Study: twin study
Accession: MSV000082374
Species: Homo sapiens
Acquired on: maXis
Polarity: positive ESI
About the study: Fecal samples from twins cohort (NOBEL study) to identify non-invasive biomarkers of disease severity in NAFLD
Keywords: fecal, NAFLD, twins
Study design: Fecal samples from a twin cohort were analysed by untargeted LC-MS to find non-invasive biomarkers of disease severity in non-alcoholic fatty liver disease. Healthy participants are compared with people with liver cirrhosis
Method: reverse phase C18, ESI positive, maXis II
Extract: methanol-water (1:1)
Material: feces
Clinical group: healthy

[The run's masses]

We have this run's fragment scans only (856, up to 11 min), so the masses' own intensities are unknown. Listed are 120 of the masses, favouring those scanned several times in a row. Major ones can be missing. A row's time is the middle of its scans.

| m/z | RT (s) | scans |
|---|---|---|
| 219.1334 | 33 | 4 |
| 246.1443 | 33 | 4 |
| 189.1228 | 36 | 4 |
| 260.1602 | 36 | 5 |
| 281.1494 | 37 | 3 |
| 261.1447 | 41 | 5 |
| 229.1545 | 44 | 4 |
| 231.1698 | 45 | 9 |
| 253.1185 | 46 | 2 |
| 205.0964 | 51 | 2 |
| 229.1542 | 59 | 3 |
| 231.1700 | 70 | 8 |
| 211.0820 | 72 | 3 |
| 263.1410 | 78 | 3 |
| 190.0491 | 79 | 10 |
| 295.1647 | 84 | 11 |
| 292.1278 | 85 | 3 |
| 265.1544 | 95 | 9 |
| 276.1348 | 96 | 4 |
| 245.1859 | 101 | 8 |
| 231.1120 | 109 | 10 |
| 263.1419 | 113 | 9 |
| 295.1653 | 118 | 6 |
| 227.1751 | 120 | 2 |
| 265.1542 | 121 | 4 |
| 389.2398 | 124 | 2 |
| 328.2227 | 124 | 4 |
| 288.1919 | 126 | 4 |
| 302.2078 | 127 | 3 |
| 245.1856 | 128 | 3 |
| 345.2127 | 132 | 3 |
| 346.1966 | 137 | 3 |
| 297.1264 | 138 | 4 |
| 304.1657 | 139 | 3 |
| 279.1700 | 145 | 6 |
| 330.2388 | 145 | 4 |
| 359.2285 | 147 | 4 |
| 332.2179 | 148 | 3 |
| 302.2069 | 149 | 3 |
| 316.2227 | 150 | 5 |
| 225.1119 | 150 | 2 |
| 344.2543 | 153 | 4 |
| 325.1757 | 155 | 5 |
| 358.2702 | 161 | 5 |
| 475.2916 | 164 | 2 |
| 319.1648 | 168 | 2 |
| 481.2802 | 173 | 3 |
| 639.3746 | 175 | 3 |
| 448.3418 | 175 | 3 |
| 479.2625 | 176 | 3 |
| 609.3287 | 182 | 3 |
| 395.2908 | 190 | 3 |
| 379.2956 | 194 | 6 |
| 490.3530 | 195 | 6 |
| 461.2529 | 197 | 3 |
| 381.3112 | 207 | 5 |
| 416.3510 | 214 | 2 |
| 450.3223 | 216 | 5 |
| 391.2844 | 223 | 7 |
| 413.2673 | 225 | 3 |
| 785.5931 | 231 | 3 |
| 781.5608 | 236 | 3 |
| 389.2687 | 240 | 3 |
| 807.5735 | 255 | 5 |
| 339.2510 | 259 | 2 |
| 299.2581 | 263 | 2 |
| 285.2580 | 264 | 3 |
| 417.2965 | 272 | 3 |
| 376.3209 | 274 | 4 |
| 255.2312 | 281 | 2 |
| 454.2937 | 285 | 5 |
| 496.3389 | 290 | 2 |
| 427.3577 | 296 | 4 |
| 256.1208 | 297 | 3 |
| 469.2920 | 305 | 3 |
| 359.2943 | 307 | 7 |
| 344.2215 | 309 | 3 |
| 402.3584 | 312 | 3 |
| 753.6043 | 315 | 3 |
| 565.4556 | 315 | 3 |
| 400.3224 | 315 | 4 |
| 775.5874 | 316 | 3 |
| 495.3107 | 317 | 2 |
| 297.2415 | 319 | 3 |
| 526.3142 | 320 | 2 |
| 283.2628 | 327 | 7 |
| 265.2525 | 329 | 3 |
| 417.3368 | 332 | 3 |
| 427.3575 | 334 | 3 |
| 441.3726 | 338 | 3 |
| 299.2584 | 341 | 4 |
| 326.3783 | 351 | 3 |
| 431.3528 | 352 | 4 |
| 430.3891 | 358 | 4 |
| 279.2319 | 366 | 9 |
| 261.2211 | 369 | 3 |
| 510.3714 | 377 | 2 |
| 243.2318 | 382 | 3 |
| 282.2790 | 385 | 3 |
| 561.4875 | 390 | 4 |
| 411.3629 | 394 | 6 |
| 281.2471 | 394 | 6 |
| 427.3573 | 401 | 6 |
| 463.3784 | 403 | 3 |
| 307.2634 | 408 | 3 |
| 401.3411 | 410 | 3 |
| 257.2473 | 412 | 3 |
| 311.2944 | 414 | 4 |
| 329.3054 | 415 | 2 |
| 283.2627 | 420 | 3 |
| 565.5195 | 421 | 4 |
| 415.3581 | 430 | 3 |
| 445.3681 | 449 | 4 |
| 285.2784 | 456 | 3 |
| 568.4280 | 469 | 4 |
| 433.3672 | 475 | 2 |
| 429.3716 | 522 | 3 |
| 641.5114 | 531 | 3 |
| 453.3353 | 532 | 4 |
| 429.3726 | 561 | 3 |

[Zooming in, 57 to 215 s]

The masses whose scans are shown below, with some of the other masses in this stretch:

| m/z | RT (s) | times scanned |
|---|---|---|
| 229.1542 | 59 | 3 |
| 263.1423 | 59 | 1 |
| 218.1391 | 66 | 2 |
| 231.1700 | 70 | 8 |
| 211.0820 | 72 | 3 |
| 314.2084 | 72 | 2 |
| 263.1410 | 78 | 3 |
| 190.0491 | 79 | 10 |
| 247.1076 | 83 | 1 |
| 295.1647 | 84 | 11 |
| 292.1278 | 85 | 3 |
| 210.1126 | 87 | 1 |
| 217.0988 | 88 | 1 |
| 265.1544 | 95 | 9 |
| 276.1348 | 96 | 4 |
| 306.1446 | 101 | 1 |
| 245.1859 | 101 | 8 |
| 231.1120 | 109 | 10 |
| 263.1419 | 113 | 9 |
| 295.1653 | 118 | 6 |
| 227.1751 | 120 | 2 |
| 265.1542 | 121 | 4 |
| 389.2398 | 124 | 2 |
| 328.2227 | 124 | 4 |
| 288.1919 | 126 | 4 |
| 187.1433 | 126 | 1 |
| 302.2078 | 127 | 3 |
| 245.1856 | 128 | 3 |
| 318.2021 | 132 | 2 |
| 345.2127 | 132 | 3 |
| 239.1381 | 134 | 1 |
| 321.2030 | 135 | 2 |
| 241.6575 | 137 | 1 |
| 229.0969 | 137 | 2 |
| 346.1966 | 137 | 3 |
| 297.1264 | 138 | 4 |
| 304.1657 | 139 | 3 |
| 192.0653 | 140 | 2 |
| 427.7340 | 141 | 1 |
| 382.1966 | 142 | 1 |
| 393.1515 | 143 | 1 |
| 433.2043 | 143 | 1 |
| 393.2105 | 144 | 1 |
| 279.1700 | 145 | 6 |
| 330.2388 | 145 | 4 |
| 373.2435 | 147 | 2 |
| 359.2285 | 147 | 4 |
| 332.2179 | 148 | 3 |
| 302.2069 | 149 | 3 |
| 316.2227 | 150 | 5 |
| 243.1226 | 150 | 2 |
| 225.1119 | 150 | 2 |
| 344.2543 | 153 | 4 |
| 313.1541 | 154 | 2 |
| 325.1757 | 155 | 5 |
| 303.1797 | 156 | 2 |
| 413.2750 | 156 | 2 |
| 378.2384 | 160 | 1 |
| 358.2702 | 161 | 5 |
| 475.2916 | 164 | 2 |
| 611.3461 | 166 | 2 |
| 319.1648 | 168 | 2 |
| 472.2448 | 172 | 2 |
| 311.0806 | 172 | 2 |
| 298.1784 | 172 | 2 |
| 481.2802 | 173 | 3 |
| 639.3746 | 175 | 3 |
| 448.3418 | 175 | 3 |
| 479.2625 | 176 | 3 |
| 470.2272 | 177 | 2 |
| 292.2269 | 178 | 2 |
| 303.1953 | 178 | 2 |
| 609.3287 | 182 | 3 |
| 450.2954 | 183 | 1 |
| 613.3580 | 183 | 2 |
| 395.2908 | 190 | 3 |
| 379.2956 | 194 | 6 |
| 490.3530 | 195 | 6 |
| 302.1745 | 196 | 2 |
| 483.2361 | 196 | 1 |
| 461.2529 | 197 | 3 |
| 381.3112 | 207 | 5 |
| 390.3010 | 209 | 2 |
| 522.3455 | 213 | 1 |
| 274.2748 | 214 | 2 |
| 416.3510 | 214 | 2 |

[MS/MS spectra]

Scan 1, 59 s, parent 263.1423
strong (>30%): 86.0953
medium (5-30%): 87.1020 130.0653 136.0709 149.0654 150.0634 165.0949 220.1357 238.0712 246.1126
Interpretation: Ion C11H23N2O3S+, likely [M+H]+ of C11H22N2O3S; structure open. Estimated probability 0.86. Likely class: Carboxylic acids and derivatives.
Peaks: 220.1357 C10H22NO2S+ (HNCO lost); 130.0653 C9H8N+; 86.0953 C5H12N+

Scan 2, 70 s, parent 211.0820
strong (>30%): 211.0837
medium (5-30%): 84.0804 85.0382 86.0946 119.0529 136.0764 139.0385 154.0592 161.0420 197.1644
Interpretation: Low-mass fragments fit 85.0382 C3H5N2O+, 84.0804 C5H10N+. Commonly read as 84.0804 (lysine or pipecolate immonium), though other structures fit. Formula: undetermined. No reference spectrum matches.

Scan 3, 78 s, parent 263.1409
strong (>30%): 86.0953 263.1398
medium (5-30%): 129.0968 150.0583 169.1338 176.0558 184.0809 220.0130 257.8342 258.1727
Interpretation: Best ion formula, uncertain: C11H23N2O3S+. A better scan would help confirm this.

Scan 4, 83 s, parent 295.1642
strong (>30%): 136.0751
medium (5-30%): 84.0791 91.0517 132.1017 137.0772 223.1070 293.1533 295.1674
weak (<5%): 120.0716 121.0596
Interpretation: Ion C15H23N2O4+, likely [M+H]+ of C15H22N2O4; structure open. Estimated probability 0.98. Likely class: Carboxylic acids and derivatives.
Ranked candidates for C15H22N2O4 [M+H]+: H-Tyr-Ile-OH, CCC(C)C(NC(=O)C(N)Cc1ccc(O)cc1)C(=O)O: 14%; H-Tyr-Leu-OH, CC(C)CC(NC(=O)C(N)Cc1ccc(O)cc1)C(=O)O: 9%; something else: 77%
Peaks: 223.1070 C11H15N2O3+ (C4H8O lost); 136.0751 C8H10NO+; 132.1017 C6H14NO2+; 121.0596 C3H9N2O3+

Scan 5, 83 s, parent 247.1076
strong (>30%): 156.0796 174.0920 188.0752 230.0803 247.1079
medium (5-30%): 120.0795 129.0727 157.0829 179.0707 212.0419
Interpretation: Ion C13H15N2O3+, likely [M+H]+ of C13H14N2O3; structure open.

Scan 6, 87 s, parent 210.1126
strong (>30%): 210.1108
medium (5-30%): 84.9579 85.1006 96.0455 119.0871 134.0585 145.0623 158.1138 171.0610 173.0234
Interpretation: Ion C11H16NO3+, likely [M+H]+ of C11H15NO3; structure open.

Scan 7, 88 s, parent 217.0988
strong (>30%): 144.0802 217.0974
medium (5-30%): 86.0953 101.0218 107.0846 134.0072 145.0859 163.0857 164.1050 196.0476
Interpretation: Low-mass fragments fit 107.0846 C8H11+, 86.0953 C5H12N+. Commonly read as 86.0953 (leucine or isoleucine immonium), though other structures fit. Formula: undetermined. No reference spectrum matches.

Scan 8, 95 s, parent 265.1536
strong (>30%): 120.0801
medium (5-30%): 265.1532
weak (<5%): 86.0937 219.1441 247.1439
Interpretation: Ion C14H21N2O3+, likely [M+H]+ of C14H20N2O3; structure open. A better scan would help confirm this. Estimated probability 0.91.
Peaks: 265.1532 precursor; 247.1439 C14H19N2O2+ (H2O lost); 120.0801 C8H10N+

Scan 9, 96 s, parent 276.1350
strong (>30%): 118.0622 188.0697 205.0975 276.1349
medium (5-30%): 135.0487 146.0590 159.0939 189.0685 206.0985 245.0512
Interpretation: Ion C14H18N3O3+, likely [M+H]+ of C14H17N3O3; structure open. Estimated probability 0.74. Likely class: Carboxylic acids and derivatives.
Ranked candidates for C14H17N3O3 [M+H]+: Alanyl-tryptophan, CC(N)C(=O)NC(Cc1c[nH]c2ccccc12)C(=O)O: 39%; CC(N)C(=O)NC(Cc1cc2ccccc2[nH]1)C(=O)O: 5%; CNCC(=O)NC(Cc1c[nH]c2ccccc12)C(=O)O: 3%; something else: 53%
Peaks: 276.1349 precursor; 205.0975 C11H13N2O2+ (C3H5NO lost); 188.0697 C11H10NO2+ (C3H8N2O lost); 146.0590 C9H8NO+

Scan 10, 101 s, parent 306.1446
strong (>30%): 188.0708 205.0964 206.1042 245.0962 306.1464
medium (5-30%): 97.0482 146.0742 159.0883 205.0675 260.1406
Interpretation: Ranked ion formulas (unconfirmed): C15H20N3O4+ 0.87. Top candidate: [M+H]+ of C15H19N3O4. Under C15H20N3O4+: assigned product ions: 205.0964 C11H13N2O2+, 188.0708 C11H10NO2+. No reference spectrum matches.

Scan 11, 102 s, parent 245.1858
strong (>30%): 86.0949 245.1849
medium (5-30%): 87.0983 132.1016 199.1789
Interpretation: Composition C12H25N2O3+; not identified further. A better scan would help confirm this.

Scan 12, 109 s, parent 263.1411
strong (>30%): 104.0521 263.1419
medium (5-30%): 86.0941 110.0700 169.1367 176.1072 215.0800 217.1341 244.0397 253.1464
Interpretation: Best ion formula, uncertain: C11H23N2O3S+. Estimated probability 0.53. Likely class: Carboxylic acids and derivatives.
Ranked candidates for C11H22N2O3S [M+H]+: methionylisoleucine, CCC(C)C(NC(=O)C(N)CCSC)C(=O)O: 35%; Met-Leu, CSCCC(N)C(=O)NC(CC(C)C)C(=O)O: 8%; something else: 57%
Peaks: 263.1419 precursor; 176.1072 C11H14NO+; 104.0521 C4H10NS+

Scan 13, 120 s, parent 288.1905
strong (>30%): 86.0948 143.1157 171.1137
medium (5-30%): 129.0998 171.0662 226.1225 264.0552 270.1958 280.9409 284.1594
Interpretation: Best ion formula, uncertain: C13H26N3O4+. A better scan would help confirm this. Much of the strong signal is not assigned to this ion.

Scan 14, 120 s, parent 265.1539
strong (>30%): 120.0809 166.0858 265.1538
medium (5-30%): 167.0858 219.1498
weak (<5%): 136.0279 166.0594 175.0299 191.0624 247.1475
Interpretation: Ion C14H21N2O3+, likely [M+H]+ of C14H20N2O3; structure open. A better scan would help confirm this. Estimated probability 0.81.
Peaks: 265.1538 precursor; 167.0858 C13H11+; 166.0858 C9H12NO2+ (C5H9NO lost); 120.0809 C8H10N+

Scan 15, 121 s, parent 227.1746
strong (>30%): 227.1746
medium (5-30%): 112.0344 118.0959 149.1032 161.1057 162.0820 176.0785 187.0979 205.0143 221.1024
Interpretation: Best ion formula, uncertain: C12H23N2O2+. A better scan would help confirm this.

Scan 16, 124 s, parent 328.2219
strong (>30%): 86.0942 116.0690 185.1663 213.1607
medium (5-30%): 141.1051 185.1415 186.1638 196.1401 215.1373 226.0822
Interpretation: Composition C16H30N3O4+; not identified further. A better scan would help confirm this. Much of the strong signal is not assigned to this ion.

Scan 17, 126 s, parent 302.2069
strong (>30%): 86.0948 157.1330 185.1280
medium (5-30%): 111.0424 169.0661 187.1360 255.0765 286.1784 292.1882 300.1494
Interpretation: Best ion formula, uncertain: C14H28N3O4+. Estimated probability 0.55.
Ranked candidates for C14H27N3O4 [M+H]+: Leu-Ala-Val, CC(C)CC(N)C(=O)NC(C)C(=O)NC(C(=O)O)C(C)C: 6%; Ile-Ala-Val, CCC(C)C(N)C(=O)NC(C)C(=O)NC(C(=O)O)C(C)C: 6%; Ala-Leu-Val, CC(C)CC(NC(=O)C(C)N)C(=O)NC(C(=O)O)C(C)C: 5%; Ala-Ile-Val, CCC(C)C(NC(=O)C(C)N)C(=O)NC(C(=O)O)C(C)C: 5%; something else: 78%
Peaks: 185.1280 C9H17N2O2+; 157.1330 C8H17N2O+; 111.0424 C4H5N3O+•

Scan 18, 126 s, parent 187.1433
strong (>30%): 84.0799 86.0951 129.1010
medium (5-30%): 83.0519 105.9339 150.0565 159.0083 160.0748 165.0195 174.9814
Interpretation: Ion C9H19N2O2+, likely [M+H]+ of C9H18N2O2; structure open. A better scan would help confirm this. Estimated probability 0.76.
Peaks: 129.1010 C6H13N2O+ (C3H6O lost); 86.0951 C5H12N+; 84.0799 C5H10N+

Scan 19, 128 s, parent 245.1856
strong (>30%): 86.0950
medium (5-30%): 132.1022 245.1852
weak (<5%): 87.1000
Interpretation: Ion C12H25N2O3+, likely [M+H]+ of C12H24N2O3; structure open. Estimated probability 0.98. Likely class: Carboxylic acids and derivatives.
Ranked candidates for C12H24N2O3 [M+H]+: Isoleucylisoleucine, CCC(C)C(N)C(=O)NC(C(=O)O)C(C)CC: 6%; Leucylleucine, CC(C)CC(N)C(=O)NC(CC(C)C)C(=O)O: 5%; H-Leu-Ile-OH, CCC(C)C(NC(=O)C(N)CC(C)C)C(=O)O: 5%; H-Ile-Leu-OH, CCC(C)C(N)C(=O)NC(CC(C)C)C(=O)O: 4%; something else: 80%
Peaks: 245.1852 precursor; 132.1022 C6H14NO2+; 86.0950 C5H12N+

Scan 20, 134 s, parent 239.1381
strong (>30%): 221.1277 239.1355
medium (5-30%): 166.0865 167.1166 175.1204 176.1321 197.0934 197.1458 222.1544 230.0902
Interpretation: Ion C12H19N2O3+, likely [M+H]+ of C12H18N2O3; structure open. A better scan would help confirm this. Estimated probability 0.90.
Peaks: 239.1355 precursor; 221.1277 C12H17N2O2+ (H2O lost); 167.1166 C9H15N2O+ (C3H4O2 lost); 166.0865 C9H12NO2+ (C3H7NO lost)

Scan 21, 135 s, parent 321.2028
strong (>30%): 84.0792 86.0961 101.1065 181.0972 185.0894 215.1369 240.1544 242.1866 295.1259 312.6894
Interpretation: Low-mass fragments fit 101.1065 C5H13N2+, 86.0961 C5H12N+. Commonly read as 86.0961 (leucine or isoleucine immonium), though other structures fit. Formula: undetermined. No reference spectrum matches.

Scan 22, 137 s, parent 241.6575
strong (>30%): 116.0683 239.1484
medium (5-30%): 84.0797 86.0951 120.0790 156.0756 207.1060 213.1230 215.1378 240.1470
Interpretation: Formula: undetermined. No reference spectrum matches.

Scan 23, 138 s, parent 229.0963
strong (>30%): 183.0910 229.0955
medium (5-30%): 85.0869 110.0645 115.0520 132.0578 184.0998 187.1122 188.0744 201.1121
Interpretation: [M+H]+ of C13H12N2O2; best candidate, uncertain: CC1=NC(C(=O)O)Cc2c1[nH]c1ccccc21. A better scan would help confirm this. Estimated probability 0.67.
Ranked candidates for C13H12N2O2 [M+H]+: CC1=NC(C(=O)O)Cc2c1[nH]c1ccccc21: 67%; something else: 33%
Peaks: 229.0955 precursor; 183.0910 C12H11N2+ (CH2O2 lost)

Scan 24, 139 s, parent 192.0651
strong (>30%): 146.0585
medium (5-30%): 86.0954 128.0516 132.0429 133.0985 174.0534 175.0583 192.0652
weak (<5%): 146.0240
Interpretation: [M+H]+ of C10H9NO3, probably (2-oxo-2,3-dihydro-1H-indol-3-yl)acetic acid, O=C(O)CC1C(O)=Nc2ccccc21. Estimated probability 0.76. Likely class: Indoles and derivatives.
Ranked candidates for C10H9NO3 [M+H]+: (2-oxo-2,3-dihydro-1H-indol-3-yl)acetic acid, O=C(O)CC1C(O)=Nc2ccccc21: 76%; 4-hydroxy-1,2-dihydroquinoline-2-carboxylic acid, O=C(O)C1C=C(O)c2ccccc2N1: 3%; something else: 21%
Peaks: 192.0652 precursor; 174.0534 C10H8NO2+ (H2O lost); 146.0585 C9H8NO+ (CH2O2 lost); 132.0429 C8H6NO+ (piece *C1C(O)=Nc2ccccc21)

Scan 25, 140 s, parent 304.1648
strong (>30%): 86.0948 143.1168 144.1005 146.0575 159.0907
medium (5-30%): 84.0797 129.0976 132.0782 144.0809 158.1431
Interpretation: Best ion formula, uncertain: C16H22N3O3+.

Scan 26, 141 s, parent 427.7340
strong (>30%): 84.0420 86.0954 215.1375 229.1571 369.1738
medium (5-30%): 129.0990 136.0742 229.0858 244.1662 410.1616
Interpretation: Low-mass fragments fit 86.0954 C5H12N+. Commonly read as 86.0954 (leucine or isoleucine immonium), though other structures fit. Formula: undetermined. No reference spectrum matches.

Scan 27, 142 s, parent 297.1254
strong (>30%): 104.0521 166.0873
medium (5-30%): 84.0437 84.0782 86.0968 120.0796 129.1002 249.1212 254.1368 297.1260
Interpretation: Ion C14H21N2O3S+, likely [M+H]+ of C14H20N2O3S; structure open. A better scan would help confirm this. Estimated probability 0.77.
Peaks: 297.1260 precursor; 249.1212 C13H17N2O3+ (CH4S lost); 120.0796 C8H10N+; 104.0521 C4H10NS+; 86.0968 C5H12N+; 84.0437 C4H6NO+

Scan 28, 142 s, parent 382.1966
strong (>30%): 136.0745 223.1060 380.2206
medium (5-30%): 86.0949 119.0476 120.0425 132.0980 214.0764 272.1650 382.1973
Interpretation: Best ion formula, uncertain: C18H28N3O6+. Estimated probability 0.56.
Ranked candidates for C18H27N3O6 [M+H]+: Tyr-Ser-Leu, CC(C)CC(NC(=O)C(CO)NC(=O)C(N)Cc1ccc(O)cc1)C(=O)O: 22%; Ser-Tyr-Leu, CC(C)CC(NC(=O)C(Cc1ccc(O)cc1)NC(=O)C(N)CO)C(=O)O: 9%; Ser-Tyr-Ile, CCC(C)C(NC(=O)C(Cc1ccc(O)cc1)NC(=O)C(N)CO)C(=O)O: 5%; CC(C)CC(NC(=O)C(Cc1ccc(O)cc1)NC(=O)C(O)CN)C(=O)O: 3%; something else: 61%
Peaks: 382.1973 precursor; 272.1650 C17H22NO2+; 223.1060 C11H15N2O3+; 136.0745 C8H10NO+

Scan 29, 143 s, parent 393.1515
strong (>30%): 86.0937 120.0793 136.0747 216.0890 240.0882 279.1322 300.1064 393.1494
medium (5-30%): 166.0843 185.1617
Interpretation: Formula: undetermined. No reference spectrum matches.

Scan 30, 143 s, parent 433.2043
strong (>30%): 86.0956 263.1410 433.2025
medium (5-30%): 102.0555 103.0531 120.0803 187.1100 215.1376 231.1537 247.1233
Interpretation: Low-mass fragments fit 120.0803 C8H10N+, 103.0531 C8H7+, 102.0555 C4H8NO2+, 86.0956 C5H12N+. Commonly read as 120.0803 (phenylalanine immonium), 86.0956 (leucine or isoleucine immonium), though other structures fit. Formula: undetermined. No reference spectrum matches.

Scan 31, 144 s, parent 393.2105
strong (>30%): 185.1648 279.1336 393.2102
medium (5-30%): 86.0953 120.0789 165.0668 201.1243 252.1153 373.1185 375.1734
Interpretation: Low-mass fragments fit 86.0953 C5H12N+. Commonly read as 86.0953 (leucine or isoleucine immonium), though other structures fit. Formula: undetermined. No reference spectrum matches.

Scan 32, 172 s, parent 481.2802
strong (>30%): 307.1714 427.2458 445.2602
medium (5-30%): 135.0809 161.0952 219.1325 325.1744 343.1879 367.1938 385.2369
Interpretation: Best ion formula, uncertain: C26H41O8+. A better scan would help confirm this.

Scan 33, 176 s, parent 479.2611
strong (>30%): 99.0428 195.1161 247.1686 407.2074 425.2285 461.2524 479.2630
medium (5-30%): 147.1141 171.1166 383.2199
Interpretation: Ion C26H39O8+, likely [M+H]+ of C26H38O8; structure open. A better scan would help confirm this. Estimated probability 0.83.
Peaks: 479.2630 precursor; 461.2524 C26H37O7+ (H2O lost); 425.2285 C26H33O5+ (3 H2O lost); 383.2199 C24H31O4+; 247.1686 C16H23O2+; 195.1161 C15H15+; 171.1166 C13H15+; 99.0428 C5H7O2+

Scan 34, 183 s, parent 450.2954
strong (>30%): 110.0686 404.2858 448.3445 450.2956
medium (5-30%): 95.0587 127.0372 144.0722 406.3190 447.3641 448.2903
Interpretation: Best ion formula, uncertain: C24H40N3O5+. A better scan would help confirm this.

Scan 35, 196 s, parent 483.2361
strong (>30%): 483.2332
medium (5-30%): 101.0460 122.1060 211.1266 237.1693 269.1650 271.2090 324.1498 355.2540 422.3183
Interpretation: Composition C26H36NaO7+; not identified further. Another ion of the same compound would help confirm this.

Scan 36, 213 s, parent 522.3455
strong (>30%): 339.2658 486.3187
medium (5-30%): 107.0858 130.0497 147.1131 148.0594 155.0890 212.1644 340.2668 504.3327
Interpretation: Best ion formula, uncertain: C29H48NO7+. A better scan would help confirm this. Estimated probability 0.90.
Peaks: 504.3327 C29H46NO6+ (H2O lost); 486.3187 C29H44NO5+ (2 H2O lost); 339.2658 C24H35O+; 212.1644 C12H22NO2+; 148.0594 C5H10NO4+; 130.0497 C5H8NO3+; 107.0858 C8H11+

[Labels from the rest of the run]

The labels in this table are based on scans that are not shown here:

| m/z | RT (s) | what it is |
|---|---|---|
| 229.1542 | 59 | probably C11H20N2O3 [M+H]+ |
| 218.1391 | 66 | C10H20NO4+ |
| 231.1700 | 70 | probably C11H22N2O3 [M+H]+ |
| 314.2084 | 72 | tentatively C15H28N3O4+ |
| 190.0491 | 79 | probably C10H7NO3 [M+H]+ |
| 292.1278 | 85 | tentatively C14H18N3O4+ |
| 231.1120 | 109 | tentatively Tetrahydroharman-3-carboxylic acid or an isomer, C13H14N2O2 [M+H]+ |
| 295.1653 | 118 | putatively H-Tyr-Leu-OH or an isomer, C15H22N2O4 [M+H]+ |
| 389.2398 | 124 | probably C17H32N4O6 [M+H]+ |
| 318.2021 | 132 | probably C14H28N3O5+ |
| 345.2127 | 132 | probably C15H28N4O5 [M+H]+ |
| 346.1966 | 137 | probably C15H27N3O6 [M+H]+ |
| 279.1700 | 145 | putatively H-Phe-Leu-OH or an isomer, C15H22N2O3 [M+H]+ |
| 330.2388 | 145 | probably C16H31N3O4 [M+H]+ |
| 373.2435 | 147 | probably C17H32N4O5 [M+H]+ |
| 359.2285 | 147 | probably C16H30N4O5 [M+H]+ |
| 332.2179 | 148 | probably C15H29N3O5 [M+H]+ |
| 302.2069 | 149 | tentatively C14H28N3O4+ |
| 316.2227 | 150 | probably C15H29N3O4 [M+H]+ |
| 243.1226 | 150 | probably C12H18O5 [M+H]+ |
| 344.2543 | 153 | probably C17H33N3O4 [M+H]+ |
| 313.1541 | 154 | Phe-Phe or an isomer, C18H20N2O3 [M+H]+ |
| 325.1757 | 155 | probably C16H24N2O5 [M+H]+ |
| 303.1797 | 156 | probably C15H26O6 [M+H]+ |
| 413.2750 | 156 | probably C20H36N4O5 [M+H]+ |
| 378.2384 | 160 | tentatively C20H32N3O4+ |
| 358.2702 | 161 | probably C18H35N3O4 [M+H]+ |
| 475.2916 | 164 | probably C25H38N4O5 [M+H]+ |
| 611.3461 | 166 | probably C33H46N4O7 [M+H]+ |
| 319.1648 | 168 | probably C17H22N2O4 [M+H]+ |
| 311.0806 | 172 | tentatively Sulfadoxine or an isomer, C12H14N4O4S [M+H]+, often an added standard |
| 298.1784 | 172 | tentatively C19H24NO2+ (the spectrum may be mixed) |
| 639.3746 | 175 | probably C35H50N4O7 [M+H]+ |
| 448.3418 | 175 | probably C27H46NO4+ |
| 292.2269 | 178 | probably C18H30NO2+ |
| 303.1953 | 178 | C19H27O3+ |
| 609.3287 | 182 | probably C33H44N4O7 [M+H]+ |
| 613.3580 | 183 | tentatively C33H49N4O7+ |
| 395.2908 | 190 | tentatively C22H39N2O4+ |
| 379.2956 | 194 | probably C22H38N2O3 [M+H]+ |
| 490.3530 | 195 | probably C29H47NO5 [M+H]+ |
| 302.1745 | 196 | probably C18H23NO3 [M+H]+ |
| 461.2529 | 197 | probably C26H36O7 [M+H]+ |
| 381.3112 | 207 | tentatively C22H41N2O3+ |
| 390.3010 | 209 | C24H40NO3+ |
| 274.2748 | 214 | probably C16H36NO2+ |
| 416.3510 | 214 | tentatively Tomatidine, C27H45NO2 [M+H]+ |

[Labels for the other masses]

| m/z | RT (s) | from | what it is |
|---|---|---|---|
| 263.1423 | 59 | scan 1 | probably C11H22N2O3S [M+H]+ |
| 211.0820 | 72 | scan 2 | unknown |
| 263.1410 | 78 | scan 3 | tentatively C11H23N2O3S+ |
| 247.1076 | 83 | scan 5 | probably C13H14N2O3 [M+H]+ |
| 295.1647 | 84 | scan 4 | probably C15H22N2O4 [M+H]+ |
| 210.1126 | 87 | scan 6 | probably C11H15NO3 [M+H]+ |
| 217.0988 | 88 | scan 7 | unknown |
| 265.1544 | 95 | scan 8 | probably C14H20N2O3 [M+H]+ |
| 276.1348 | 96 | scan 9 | probably C14H17N3O3 [M+H]+ |
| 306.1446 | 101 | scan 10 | unknown |
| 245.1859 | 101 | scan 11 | probably C12H25N2O3+ |
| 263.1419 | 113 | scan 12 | tentatively C11H23N2O3S+ |
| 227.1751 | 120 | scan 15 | tentatively C12H23N2O2+ |
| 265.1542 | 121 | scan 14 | probably C14H20N2O3 [M+H]+ |
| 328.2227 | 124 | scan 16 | probably C16H30N3O4+ (the spectrum may be mixed) |
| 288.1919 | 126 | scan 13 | tentatively C13H26N3O4+ (the spectrum may be mixed) |
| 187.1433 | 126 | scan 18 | probably C9H18N2O2 [M+H]+ |
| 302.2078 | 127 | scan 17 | tentatively C14H28N3O4+ |
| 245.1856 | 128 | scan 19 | probably C12H24N2O3 [M+H]+ |
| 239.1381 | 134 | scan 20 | probably C12H18N2O3 [M+H]+ |
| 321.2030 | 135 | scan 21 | unknown |
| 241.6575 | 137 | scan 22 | unknown |
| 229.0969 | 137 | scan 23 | tentatively CC1=NC(C(=O)O)Cc2c1[nH]c1ccccc21, C13H12N2O2 [M+H]+ |
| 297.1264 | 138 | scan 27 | probably C14H20N2O3S [M+H]+ |
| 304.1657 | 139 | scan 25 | tentatively C16H22N3O3+ |
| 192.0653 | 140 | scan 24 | likely (2-oxo-2,3-dihydro-1H-indol-3-yl)acetic acid, C10H9NO3 [M+H]+ |
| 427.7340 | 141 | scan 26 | unknown |
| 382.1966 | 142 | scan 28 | tentatively C18H28N3O6+ |
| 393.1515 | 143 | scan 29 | unknown |
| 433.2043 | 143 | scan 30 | unknown |
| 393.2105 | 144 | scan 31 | unknown |
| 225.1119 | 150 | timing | probably [M+H-H2O]+ of the molecule that gives 243.1226 (C12H18O5) |
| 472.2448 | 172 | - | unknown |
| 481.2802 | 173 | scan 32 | tentatively C26H41O8+ |
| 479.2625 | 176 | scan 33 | probably C26H38O8 [M+H]+ |
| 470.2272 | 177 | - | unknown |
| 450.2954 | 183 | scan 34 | tentatively C24H40N3O5+ |
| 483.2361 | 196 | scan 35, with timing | probably [M+Na]+ of the molecule that gives 461.2529 (C26H36O7) |
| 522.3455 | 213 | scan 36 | tentatively C29H48NO7+ |

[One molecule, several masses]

- At 150 s, 2 masses probably come from one molecule, C12H18O5: 243.1226 [M+H]+ and 225.1119 [M+H-H2O]+.
- At 197 s, 2 masses probably come from one molecule, C26H36O7: 461.2529 [M+H]+ and 483.2361 [M+Na]+.